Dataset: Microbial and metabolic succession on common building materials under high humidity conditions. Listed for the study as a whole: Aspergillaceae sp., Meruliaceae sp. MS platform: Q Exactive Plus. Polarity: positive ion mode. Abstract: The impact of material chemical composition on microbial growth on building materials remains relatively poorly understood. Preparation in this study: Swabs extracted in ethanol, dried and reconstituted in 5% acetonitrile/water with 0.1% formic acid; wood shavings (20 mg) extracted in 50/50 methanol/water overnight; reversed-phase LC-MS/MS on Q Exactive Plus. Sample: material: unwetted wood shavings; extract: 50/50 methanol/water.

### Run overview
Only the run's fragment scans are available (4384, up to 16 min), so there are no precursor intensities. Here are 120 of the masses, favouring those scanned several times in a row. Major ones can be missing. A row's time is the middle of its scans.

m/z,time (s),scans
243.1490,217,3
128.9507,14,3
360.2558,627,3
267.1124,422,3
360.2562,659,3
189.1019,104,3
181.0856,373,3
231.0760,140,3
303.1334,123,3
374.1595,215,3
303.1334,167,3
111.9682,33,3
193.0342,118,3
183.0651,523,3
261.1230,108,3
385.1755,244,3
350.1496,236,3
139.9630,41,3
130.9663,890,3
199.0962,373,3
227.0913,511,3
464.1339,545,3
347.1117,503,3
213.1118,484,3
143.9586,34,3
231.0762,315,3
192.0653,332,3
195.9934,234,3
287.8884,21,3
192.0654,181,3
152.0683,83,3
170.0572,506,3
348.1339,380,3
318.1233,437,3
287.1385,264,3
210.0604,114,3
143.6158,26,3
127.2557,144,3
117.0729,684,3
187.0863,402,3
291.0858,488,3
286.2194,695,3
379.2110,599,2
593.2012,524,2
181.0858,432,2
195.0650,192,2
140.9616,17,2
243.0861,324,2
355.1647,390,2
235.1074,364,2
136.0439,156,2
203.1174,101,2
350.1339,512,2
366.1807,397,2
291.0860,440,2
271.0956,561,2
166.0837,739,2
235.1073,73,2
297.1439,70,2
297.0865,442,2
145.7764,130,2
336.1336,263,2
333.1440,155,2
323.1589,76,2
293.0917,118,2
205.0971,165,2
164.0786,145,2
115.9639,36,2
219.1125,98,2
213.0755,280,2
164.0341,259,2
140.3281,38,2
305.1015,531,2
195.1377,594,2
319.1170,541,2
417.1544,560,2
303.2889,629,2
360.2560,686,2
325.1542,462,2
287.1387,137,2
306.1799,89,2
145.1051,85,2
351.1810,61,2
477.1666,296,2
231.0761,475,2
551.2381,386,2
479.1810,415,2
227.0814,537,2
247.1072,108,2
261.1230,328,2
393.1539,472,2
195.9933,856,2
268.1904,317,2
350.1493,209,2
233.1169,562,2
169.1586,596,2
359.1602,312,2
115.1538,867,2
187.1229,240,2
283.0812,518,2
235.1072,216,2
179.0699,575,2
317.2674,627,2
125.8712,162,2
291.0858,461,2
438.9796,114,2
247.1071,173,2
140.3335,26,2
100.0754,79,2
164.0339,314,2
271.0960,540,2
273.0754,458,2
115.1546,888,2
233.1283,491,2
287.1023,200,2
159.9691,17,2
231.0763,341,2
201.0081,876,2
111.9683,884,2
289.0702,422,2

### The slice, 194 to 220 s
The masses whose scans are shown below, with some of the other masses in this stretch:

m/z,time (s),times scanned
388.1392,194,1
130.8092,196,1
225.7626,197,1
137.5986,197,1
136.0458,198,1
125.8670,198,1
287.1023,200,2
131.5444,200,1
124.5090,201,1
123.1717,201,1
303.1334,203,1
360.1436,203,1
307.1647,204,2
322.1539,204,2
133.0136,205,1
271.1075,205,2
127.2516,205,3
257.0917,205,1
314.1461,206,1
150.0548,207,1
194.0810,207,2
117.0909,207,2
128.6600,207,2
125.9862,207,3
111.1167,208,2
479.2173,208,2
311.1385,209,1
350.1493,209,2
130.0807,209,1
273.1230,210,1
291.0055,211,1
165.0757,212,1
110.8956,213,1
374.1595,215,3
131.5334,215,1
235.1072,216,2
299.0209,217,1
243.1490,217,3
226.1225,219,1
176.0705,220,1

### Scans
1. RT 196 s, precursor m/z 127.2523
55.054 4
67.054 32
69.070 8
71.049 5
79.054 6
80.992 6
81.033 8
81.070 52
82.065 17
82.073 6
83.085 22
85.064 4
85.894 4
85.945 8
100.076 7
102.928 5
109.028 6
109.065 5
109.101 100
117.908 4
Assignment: No confident match or formula.

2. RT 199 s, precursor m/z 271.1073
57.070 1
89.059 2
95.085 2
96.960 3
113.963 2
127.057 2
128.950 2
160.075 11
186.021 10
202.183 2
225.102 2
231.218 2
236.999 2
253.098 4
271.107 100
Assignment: C15H15N2O3+; most likely C15H14N2O3 as [M+H]+. No structure assigned.

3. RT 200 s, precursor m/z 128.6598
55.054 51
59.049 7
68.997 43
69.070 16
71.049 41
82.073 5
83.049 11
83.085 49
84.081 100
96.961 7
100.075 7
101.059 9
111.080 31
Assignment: Not annotated.

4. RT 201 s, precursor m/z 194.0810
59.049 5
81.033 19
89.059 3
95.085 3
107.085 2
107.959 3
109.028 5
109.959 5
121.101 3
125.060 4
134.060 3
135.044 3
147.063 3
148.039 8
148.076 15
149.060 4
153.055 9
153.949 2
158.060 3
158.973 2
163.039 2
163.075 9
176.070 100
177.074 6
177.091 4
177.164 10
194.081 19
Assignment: C10H12NO3+; most likely C10H11NO3 as [M+H]+. No structure assigned. (p = 0.87).
Peak formulas, by exact mass: m/z 59.049 C3H7O+; m/z 81.033 C5H5O+; m/z 109.028 C6H5O2+; m/z 125.060 C7H9O2+; m/z 148.039 C8H6NO2+; m/z 148.076 C9H10NO+; m/z 149.060 C9H9O2+; m/z 153.055 C8H9O3+; m/z 176.070 C10H10NO2+; m/z 194.081 precursor

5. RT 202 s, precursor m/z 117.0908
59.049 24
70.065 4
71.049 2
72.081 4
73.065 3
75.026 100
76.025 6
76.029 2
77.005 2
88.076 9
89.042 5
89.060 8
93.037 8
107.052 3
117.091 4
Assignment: Tentative composition C6H13O2+. A better scan would help confirm this. Much of the strong signal is not assigned to this ion.

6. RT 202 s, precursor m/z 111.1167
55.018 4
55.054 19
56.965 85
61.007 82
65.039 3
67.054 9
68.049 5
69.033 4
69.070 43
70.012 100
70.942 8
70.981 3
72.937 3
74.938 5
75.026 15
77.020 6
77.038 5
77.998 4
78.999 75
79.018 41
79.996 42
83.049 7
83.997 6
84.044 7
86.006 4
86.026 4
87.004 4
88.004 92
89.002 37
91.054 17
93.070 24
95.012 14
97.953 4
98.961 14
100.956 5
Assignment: Tentative composition C8H15+. May be an in-source fragment. Much of the strong signal is not assigned to this ion.

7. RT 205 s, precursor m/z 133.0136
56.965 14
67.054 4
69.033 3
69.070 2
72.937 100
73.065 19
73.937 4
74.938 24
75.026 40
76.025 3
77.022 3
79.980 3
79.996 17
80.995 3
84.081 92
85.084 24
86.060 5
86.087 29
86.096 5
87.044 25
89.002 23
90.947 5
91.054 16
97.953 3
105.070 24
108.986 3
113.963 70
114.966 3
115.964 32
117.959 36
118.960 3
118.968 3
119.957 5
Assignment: Unknown.

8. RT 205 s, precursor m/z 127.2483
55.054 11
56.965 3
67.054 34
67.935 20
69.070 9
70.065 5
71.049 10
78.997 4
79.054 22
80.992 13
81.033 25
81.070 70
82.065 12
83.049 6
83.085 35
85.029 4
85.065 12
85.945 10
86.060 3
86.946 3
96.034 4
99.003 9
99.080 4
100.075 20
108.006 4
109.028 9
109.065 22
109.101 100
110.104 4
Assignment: Unknown.

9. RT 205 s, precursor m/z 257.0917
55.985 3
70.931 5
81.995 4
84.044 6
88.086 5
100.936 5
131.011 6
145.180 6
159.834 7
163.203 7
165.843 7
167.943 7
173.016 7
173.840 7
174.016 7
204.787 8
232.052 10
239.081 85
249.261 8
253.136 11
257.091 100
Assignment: Tentative composition C14H13N2O3+. (p = 0.59).
Peak formulas, by exact mass: m/z 84.044 C4H6NO+; m/z 239.081 C14H11N2O2+; m/z 257.091 precursor

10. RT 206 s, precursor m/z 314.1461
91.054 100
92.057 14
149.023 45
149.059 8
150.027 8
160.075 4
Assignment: [M+H]+ of C19H20O4; probably Benzyl butyl phthalate, CCCCOC(=O)c1ccccc1C(=O)OCc1ccccc1 or a near isomer. What was isolated is the M+1 isotope of that ion. (p = 0.80)

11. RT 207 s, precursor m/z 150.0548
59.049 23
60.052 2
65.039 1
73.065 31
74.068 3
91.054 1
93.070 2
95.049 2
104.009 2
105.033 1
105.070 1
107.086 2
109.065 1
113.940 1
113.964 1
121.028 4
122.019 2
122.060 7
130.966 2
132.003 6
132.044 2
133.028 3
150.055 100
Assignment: C8H8NO2+; most likely C8H7NO2 as [M+H]+. No structure assigned.

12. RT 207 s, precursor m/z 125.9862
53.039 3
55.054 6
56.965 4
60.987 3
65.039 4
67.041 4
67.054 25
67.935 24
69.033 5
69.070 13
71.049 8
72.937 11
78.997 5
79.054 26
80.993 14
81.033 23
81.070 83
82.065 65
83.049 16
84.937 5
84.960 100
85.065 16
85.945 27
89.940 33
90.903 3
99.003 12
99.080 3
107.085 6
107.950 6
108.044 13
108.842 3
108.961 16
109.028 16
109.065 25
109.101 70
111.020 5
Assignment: Not annotated.

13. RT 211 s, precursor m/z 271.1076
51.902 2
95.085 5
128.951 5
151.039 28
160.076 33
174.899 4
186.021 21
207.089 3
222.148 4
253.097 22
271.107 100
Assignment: C15H15N2O3+; most likely C15H14N2O3 as [M+H]+. No structure assigned. (p = 0.93).
Peak formulas, by exact mass: m/z 95.085 C7H11+; m/z 151.039 C8H7O3+; m/z 160.076 C10H10NO+; m/z 253.097 C15H13N2O2+; m/z 271.107 precursor
Possible structures for C15H14N2O3 [M+H]+ (probability): O=C(NCCc1c[nH]c2ccc(O)cc12)c1ccco1 (in silico) (0.20); not listed (0.80)

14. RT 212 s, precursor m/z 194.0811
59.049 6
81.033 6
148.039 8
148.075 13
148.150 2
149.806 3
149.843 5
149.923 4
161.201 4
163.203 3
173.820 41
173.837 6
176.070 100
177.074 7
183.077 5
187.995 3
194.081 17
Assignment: C10H12NO3+; most likely C10H11NO3 as [M+H]+. No structure assigned. (p = 0.70).
Peak formulas, by exact mass: m/z 59.049 C3H7O+; m/z 81.033 C5H5O+; m/z 148.039 C8H6NO2+; m/z 148.075 C9H10NO+; m/z 176.070 C10H10NO2+; m/z 194.081 precursor

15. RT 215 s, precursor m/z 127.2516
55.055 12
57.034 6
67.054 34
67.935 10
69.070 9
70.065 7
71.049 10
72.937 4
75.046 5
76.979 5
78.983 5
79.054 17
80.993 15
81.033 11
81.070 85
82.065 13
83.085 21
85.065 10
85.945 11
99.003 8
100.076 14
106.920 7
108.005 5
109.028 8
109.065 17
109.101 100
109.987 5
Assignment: Not annotated.

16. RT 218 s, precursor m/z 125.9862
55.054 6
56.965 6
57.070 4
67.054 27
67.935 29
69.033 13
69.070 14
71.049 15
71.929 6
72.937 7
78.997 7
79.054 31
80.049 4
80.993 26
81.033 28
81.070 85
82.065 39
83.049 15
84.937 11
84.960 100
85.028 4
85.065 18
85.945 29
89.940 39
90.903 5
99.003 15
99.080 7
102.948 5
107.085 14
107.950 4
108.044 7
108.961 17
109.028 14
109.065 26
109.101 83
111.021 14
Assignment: Unknown.

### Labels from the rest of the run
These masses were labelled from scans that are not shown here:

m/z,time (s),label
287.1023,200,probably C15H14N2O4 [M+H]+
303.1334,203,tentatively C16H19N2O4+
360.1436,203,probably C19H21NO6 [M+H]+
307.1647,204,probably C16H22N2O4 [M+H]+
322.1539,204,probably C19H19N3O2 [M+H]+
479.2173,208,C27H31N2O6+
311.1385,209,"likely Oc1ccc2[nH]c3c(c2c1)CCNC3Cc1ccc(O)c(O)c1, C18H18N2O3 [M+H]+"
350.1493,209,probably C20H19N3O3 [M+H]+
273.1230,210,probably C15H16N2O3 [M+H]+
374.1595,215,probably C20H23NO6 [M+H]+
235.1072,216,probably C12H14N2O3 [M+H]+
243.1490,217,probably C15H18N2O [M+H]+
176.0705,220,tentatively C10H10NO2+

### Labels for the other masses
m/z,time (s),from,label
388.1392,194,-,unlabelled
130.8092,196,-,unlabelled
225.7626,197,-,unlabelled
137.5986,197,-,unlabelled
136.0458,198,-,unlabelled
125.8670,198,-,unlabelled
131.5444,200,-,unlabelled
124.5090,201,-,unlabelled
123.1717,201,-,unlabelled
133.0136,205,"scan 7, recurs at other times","unlabelled (perhaps background, or a peak's tail)"
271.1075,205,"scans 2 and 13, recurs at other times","probably C15H14N2O3 [M+H]+ (perhaps background, or a peak's tail)"
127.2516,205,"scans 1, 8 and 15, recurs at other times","unlabelled (perhaps background, or a peak's tail)"
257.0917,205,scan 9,tentatively C14H13N2O3+
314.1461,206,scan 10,perhaps an isotope peak of C19H21O4+
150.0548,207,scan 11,probably C8H7NO2 [M+H]+
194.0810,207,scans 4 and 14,probably C10H11NO3 [M+H]+
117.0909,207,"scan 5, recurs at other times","tentatively C6H13O2+ (the spectrum may be mixed) (perhaps background, or a peak's tail)"
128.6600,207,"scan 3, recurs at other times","unlabelled (perhaps background, or a peak's tail)"
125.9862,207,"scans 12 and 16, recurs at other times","unlabelled (perhaps background, or a peak's tail)"
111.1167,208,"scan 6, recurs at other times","tentatively C8H15+ (the spectrum may be mixed) (perhaps background, or a peak's tail)"
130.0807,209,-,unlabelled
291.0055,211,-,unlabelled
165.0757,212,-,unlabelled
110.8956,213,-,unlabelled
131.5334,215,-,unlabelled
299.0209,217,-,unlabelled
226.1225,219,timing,probably [M+H-NH3]+ of the molecule that gives 243.1490 (C15H18N2O)

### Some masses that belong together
- At 217 s, 2 masses probably come from one molecule, C15H18N2O: 243.1490 [M+H]+ and 226.1225 [M+H-NH3]+.